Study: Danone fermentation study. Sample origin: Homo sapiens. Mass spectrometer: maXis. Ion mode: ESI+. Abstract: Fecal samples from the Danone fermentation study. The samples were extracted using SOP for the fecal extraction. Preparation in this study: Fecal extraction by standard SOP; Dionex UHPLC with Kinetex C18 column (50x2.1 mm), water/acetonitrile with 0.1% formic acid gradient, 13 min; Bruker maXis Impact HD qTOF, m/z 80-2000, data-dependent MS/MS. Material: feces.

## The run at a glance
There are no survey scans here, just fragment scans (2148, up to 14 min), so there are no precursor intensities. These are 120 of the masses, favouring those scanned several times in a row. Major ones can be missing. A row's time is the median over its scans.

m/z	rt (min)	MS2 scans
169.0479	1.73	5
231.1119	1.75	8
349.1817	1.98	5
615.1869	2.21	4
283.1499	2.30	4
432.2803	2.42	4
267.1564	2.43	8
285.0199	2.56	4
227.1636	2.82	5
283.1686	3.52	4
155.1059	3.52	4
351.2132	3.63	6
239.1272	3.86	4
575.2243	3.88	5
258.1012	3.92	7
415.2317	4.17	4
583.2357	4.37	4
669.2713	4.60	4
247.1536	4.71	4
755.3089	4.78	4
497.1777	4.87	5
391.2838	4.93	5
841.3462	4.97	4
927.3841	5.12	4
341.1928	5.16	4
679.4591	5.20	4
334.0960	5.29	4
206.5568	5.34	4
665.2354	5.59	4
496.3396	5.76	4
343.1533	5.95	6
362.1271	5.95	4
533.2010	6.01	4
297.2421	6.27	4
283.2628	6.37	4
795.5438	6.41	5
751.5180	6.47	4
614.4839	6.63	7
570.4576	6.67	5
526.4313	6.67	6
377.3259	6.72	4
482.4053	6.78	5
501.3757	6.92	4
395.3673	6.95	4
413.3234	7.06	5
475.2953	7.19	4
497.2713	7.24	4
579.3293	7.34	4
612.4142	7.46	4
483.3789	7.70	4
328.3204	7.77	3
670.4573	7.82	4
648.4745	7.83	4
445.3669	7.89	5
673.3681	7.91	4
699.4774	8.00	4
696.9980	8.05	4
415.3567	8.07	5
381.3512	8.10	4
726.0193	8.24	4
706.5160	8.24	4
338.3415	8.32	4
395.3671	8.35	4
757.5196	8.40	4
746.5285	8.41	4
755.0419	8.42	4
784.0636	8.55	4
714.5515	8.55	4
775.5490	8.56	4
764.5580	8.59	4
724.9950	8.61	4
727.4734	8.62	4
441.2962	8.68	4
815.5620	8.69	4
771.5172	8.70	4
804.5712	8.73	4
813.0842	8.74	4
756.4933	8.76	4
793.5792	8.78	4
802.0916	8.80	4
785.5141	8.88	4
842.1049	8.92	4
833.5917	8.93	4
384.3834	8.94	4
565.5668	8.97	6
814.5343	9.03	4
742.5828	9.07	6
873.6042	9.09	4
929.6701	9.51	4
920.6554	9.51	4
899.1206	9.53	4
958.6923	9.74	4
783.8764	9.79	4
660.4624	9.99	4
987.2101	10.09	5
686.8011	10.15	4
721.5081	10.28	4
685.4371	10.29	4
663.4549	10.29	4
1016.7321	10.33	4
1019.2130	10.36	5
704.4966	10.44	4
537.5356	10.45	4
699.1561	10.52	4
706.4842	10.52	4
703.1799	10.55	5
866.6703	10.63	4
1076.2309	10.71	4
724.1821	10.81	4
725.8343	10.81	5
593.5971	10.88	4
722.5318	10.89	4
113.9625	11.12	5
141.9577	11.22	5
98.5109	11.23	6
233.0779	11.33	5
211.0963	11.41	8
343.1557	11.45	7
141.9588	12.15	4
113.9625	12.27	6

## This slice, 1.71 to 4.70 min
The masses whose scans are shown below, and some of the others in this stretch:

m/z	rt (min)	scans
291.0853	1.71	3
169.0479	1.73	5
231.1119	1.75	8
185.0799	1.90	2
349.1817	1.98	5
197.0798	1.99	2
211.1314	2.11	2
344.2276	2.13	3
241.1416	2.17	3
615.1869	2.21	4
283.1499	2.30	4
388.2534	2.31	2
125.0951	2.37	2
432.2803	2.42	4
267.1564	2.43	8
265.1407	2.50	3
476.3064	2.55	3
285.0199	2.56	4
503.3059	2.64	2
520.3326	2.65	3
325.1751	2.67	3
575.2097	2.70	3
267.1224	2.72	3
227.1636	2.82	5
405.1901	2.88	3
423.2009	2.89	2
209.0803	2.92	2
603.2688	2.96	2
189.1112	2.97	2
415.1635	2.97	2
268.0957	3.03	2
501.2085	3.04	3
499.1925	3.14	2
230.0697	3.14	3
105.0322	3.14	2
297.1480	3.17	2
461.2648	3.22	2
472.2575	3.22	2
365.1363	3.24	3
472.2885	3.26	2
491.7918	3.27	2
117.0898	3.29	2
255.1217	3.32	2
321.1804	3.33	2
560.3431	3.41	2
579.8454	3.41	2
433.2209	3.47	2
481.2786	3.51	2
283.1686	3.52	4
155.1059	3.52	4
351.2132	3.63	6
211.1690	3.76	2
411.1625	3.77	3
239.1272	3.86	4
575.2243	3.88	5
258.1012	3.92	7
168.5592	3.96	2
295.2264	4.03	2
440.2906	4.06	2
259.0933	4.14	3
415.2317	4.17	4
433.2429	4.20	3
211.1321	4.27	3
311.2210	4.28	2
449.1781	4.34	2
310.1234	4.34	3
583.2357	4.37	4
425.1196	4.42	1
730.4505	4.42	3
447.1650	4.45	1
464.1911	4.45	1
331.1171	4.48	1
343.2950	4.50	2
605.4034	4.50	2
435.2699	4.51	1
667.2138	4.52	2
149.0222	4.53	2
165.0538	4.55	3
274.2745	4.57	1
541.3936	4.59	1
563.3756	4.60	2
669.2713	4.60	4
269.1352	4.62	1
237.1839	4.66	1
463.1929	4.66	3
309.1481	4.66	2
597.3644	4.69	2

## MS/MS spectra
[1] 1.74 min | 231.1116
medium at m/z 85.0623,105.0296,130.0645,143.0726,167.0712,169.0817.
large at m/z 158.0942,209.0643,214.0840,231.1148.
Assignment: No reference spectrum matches. No confident formula. Losses from the precursor: NH3 to 214.0840. Small ions: 130.0645 C9H8N+.

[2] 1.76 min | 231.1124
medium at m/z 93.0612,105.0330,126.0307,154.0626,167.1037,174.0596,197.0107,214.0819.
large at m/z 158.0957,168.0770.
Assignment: Ion C13H15N2O2+, likely [M+H]+ of C13H14N2O2; structure open.
Structure candidates for C13H14N2O2 [M+H]+, most likely first:
  Tetrahydroharman-3-carboxylic acid, CC1NC(C(=O)O)Cc2c1[nH]c1ccccc21: 22%
  something else: 78%
Peaks:
  105.0330 C7H5O+
  158.0957 C11H12N+ loss of C2H3NO2

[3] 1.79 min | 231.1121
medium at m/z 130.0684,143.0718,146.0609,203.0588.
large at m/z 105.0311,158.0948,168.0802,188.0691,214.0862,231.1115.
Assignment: Ion C13H15N2O2+, likely [M+H]+ of C13H14N2O2; structure open. Much of the strong signal is not assigned to this ion.

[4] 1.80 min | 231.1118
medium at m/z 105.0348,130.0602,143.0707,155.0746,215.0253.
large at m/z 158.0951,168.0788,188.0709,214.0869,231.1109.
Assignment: Ion C13H15N2O2+, likely [M+H]+ of C13H14N2O2; structure open.

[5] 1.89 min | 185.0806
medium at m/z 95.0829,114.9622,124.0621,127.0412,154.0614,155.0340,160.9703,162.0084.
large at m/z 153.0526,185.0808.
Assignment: Ion C9H13O4+, likely [M+H]+ of C9H12O4; structure open.

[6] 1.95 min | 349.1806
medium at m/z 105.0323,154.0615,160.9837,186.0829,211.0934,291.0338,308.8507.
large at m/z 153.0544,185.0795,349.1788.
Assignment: Ion formula probably C18H30NaO3S+. This ion alone may not settle the call.

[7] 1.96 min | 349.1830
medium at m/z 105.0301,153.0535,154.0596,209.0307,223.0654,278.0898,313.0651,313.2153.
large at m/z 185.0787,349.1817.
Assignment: [M+Na]+ of C14H30O8; a weak lead is heptaethylene glycol, OCCOCCOCCOCCOCCOCCOCCO or something close to it. This ion alone may not settle the call.
Peaks:
  153.0535 C8H9O3+
  185.0787 C7H14NaO4+
  349.1817 C14H30NaO8+ (precursor)

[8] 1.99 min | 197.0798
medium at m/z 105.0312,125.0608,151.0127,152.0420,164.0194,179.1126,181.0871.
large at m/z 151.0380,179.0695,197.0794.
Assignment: The ion is C10H13O4+. A better scan would help confirm this.

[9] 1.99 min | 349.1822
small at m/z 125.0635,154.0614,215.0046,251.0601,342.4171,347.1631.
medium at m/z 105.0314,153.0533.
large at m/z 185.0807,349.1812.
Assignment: [M+Na]+ of C14H30O8; a weak lead is heptaethylene glycol, OCCOCCOCCOCCOCCOCCOCCO or something close to it. This ion alone may not settle the call.
Peaks:
  154.0614 C8H10O3+•
  185.0807 C9H13O4+
  349.1812 C14H30NaO8+ (precursor)

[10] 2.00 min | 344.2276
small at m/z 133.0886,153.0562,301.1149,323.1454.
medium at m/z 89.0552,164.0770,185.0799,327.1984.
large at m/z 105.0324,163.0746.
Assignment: [M+NH4]+ of C14H30O8, probably heptaethylene glycol, OCCOCCOCCOCCOCCOCCOCCO.
Structure candidates for C14H30O8 [M+NH4]+, most likely first:
  heptaethylene glycol, OCCOCCOCCOCCOCCOCCOCCO: 90%
  something else: 10%
Peaks:
  105.0324 C7H5O+
  163.0746 C10H11O2+
  185.0799 C9H13O4+

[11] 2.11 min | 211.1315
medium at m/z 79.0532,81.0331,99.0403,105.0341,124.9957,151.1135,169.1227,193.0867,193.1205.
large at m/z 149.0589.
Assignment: Ion C12H19O3+, likely [M+H]+ of C12H18O3; structure open.
Structure candidates for C12H18O3 [M+H]+, most likely first:
  CC(=O)C=CC1C2(C)CC(O)CC1(C)O2: 10%
  something else: 90%
Peaks:
  79.0532 C6H7+
  81.0331 C5H5O+
  105.0341 C7H5O+
  149.0589 C9H9O2+
  169.1227 C10H17O2+ loss of C2H2O

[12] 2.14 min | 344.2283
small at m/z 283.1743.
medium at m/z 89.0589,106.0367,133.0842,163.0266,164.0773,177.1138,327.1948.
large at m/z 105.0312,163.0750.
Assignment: [M+NH4]+ of C14H30O8, probably heptaethylene glycol, OCCOCCOCCOCCOCCOCCOCCO. Likely class: Organooxygen compounds. A better scan would help confirm this.
Structure candidates for C14H30O8 [M+NH4]+, most likely first:
  heptaethylene glycol, OCCOCCOCCOCCOCCOCCOCCO: 82%
  something else: 18%
Peaks:
  89.0589 C4H9O2+ from *CCOCCO
  163.0750 C10H11O2+
  283.1743 C12H27O7+ from *OCCOCCOCCOCCOCCOCCO

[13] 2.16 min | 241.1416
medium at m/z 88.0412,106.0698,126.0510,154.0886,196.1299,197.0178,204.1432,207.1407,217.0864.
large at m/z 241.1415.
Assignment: Ion formula probably C11H22NaO4+. A better scan would help confirm this.

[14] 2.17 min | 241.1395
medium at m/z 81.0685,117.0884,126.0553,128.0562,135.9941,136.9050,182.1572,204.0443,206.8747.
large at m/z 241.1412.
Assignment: Ion formula probably C11H22NaO4+. A better scan would help confirm this.

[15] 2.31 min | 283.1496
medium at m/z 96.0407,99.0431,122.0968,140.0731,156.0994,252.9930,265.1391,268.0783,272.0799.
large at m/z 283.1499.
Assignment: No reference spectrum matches. No confident formula. Losses from the precursor: H2O to 265.1391. Small ions: 122.0968 C8H12N+.

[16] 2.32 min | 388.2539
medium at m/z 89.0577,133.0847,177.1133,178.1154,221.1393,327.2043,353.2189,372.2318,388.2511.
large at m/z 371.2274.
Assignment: [M+NH4]+ of C16H34O9, probably Octaethylene glycol, OCCOCCOCCOCCOCCOCCOCCOCCO. A better scan would help confirm this.
Structure candidates for C16H34O9 [M+NH4]+, most likely first:
  Octaethylene glycol, OCCOCCOCCOCCOCCOCCOCCOCCO: 78%
  something else: 22%
Peaks:
  371.2274 C16H35O9+ loss of NH3
  388.2511 C16H38NO9+ (precursor)

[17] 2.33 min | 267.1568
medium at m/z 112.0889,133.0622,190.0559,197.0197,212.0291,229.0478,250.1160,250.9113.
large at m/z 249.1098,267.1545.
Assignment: Ion formula probably C13H24NaO4+. A better scan would help confirm this.

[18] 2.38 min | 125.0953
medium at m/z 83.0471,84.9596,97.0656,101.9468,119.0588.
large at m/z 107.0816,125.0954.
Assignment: The ion is C8H13O+. A better scan would help confirm this.

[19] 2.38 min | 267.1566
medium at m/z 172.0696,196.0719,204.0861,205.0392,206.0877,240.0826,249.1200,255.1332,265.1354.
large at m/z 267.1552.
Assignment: Ion formula probably C13H24NaO4+. A better scan would help confirm this.

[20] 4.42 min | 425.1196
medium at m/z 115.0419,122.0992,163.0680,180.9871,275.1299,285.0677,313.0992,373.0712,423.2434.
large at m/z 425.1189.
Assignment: Ion formula probably C21H22NaO8+. A better scan would help confirm this.

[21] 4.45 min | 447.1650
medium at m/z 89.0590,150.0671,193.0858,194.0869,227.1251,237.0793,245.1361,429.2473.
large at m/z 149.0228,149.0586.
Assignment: Ion formula probably C23H27O9+. Likely class: Benzene and substituted derivatives. A better scan would help confirm this.
Structure candidates for C23H26O9 [M+H]+, most likely first:
  O=C(OCCOCCOCCOCCOC(=O)c1ccccc1C(=O)O)c1ccccc1 (in silico): 10%
  O=C(OCCOCCOC(=O)c1ccccc1C(=O)OCCOCCO)c1ccccc1 (in silico): 5%
  something else: 85%
Peaks:
  89.0590 C4H9O2+
  149.0228 C8H5O3+
  149.0586 C9H9O2+
  193.0858 C11H13O3+

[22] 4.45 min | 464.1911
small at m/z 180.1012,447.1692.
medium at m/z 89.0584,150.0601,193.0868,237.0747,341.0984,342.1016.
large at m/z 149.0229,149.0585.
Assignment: Ion C23H30NO9+, likely [M+NH4]+ of C23H26O9; structure open. A better scan would help confirm this.
Peaks:
  149.0229 C8H5O3+
  149.0585 C9H9O2+
  180.1012 C10H14NO2+
  237.0747 C12H13O5+

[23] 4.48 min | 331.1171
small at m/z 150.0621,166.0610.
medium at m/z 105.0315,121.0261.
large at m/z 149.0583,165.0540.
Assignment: Ion formula probably C18H19O6+. A better scan would help confirm this.

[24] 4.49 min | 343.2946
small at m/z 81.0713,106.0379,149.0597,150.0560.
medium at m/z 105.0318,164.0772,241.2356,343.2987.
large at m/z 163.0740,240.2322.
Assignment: Ion formula probably C19H39N2O3+. A better scan would help confirm this.

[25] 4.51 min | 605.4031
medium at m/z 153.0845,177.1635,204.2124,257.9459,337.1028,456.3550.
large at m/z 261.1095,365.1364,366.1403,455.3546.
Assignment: The ion is C35H57O8+. A better scan would help confirm this. Much of the strong signal is not assigned to this ion.

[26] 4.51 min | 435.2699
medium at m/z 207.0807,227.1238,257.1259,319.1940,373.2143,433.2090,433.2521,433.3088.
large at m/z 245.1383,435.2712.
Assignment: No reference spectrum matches. No confident formula.

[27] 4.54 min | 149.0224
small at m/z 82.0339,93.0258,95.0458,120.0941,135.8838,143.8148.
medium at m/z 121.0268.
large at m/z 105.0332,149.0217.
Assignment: The ion is C8H5O3+. A better scan would help confirm this.
Peaks:
  105.0332 C7H5O+ loss of CO2
  149.0217 C8H5O3+ (precursor)

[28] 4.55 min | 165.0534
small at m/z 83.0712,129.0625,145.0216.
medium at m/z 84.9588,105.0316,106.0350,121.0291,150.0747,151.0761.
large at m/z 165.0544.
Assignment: The ion is C9H9O3+. A better scan would help confirm this.

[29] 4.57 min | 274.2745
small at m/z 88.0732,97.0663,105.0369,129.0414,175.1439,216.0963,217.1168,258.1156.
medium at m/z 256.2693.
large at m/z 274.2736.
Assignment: Ion formula probably C16H36NO2+.

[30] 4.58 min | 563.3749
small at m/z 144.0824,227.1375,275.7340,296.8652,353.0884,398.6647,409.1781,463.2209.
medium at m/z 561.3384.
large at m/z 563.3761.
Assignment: The ion is C27H56NaO10+. This ion alone may not settle the call.

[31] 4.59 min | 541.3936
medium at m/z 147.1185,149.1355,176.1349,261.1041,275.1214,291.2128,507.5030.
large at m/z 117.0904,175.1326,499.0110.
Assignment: [M+H]+ of C27H56O10, probably PPG (9), CC(O)COC(C)COC(C)COC(C)COC(C)COC(C)COC(C)COC(C)COC(C)CO. Much of the strong signal is not assigned to this ion.

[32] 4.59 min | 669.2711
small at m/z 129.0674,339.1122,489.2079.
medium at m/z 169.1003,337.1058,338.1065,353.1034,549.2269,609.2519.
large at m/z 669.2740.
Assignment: Ion formula probably C30H46NaO15+. A better scan would help confirm this.
Peaks:
  169.1003 C13H13+
  489.2079 C24H34NaO9+
  549.2269 C26H38NaO11+
  609.2519 C28H42NaO13+ loss of C2H4O2
  669.2740 C30H46NaO15+ (precursor)

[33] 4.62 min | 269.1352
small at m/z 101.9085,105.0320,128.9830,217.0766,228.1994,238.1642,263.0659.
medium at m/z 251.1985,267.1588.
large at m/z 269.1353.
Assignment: The ion is C12H22NaO5+. This ion alone may not settle the call.

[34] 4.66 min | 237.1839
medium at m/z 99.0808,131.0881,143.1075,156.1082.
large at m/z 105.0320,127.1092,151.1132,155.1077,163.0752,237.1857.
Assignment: The ion is C15H25O2+. A better scan would help confirm this. Much of the strong signal is not assigned to this ion.

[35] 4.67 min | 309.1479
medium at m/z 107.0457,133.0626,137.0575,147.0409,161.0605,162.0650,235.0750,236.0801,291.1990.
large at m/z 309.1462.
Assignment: The ion is C20H21O3+. A better scan would help confirm this.

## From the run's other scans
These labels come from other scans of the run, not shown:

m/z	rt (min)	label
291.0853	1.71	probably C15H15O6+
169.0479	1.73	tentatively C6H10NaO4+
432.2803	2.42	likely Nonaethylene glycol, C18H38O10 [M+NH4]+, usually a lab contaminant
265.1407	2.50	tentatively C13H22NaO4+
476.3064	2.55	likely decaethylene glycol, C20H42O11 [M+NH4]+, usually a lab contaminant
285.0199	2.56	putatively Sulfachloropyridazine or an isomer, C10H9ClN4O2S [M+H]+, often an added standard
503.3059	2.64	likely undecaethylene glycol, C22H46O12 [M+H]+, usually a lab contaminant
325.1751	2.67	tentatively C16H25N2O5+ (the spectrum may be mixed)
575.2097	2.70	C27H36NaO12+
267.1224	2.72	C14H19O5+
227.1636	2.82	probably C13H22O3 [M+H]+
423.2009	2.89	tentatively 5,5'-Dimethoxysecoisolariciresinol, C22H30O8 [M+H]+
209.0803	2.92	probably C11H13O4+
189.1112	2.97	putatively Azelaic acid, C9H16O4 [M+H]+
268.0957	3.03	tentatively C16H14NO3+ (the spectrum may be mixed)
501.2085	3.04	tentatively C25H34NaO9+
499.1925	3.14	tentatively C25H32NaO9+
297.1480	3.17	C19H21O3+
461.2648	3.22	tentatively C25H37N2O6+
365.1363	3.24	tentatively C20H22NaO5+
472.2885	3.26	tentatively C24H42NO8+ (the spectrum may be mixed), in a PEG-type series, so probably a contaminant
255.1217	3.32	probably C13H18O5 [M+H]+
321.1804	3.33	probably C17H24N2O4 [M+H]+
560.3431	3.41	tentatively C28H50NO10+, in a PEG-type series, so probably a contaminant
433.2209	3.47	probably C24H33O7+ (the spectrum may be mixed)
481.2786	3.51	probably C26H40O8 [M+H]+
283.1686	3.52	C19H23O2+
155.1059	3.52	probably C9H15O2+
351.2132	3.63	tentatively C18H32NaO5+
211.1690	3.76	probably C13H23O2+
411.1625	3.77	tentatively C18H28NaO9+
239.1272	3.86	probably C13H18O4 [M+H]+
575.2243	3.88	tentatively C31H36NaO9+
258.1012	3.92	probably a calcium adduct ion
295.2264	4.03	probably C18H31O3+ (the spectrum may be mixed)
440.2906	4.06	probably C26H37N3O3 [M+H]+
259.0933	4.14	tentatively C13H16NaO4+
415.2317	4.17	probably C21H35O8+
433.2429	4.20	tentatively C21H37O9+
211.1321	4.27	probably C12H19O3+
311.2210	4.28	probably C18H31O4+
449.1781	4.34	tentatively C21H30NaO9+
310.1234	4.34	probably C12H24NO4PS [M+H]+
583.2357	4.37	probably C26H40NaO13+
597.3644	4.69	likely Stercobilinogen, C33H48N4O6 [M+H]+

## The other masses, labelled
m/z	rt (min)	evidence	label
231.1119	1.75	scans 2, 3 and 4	probably C13H14N2O2 [M+H]+
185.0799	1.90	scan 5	probably C9H12O4 [M+H]+
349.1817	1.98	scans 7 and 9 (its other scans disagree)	tentatively heptaethylene glycol or an isomer, C14H30O8 [M+Na]+, usually a lab contaminant
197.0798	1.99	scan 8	probably C10H13O4+
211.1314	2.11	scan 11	probably C12H18O3 [M+H]+
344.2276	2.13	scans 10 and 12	likely heptaethylene glycol, C14H30O8 [M+NH4]+, usually a lab contaminant
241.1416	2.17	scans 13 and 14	tentatively C11H22NaO4+
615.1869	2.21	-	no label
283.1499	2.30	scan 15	no label
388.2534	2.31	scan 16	likely Octaethylene glycol, C16H34O9 [M+NH4]+, usually a lab contaminant
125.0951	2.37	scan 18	probably C8H13O+
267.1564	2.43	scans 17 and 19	tentatively C13H24NaO4+
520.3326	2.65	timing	probably [M+NH4]+ of the molecule that gives 503.3059 (likely undecaethylene glycol), usually a lab contaminant
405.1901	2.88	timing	probably [M+H-H2O]+ of the molecule that gives 423.2009 (tentatively 5,5'-Dimethoxysecoisolariciresinol)
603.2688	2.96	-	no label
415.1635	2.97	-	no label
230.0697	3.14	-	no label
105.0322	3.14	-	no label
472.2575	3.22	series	probably an ethoxylated polymer, in a series with steps of C2H4O
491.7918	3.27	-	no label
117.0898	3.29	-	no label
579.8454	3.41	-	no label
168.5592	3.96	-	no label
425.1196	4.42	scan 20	tentatively C21H22NaO8+
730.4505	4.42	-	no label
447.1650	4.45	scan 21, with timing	probably [M+H]+ of the molecule that gives 464.1911 (C23H26O9)
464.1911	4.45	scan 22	probably C23H26O9 [M+NH4]+
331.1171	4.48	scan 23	tentatively C18H19O6+
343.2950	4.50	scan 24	tentatively C19H39N2O3+
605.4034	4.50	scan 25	probably C35H57O8+ (the spectrum may be mixed)
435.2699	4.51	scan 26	no label
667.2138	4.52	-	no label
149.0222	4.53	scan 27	probably C8H5O3+
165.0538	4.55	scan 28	probably C9H9O3+
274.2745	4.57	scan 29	tentatively C16H36NO2+
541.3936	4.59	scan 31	likely PPG (9), C27H56O10 [M+H]+ (the spectrum may be mixed), usually a lab contaminant
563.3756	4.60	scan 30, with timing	probably [M+Na]+ of the molecule that gives 541.3936 (likely PPG (9)), usually a lab contaminant
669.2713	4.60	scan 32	tentatively C30H46NaO15+
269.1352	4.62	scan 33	probably C12H22NaO5+
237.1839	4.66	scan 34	probably C15H25O2+ (the spectrum may be mixed)
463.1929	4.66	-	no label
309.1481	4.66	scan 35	probably C20H21O3+

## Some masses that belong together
- At 2.64 min, 2 masses probably come from one molecule, likely undecaethylene glycol (C22H46O12), usually a lab contaminant: 503.3059 [M+H]+ and 520.3326 [M+NH4]+.
- At 2.89 min, 2 masses probably come from one molecule, tentatively 5,5'-Dimethoxysecoisolariciresinol (C22H30O8): 423.2009 [M+H]+ and 405.1901 [M+H-H2O]+.
- At 4.45 min, 2 masses probably come from one molecule, C23H26O9: 464.1911 [M+NH4]+ and 447.1650 [M+H]+.
- At 4.59 min, 2 masses probably come from one molecule, likely PPG (9) (C27H56O10), usually a lab contaminant: 541.3936 [M+H]+ and 563.3756 [M+Na]+.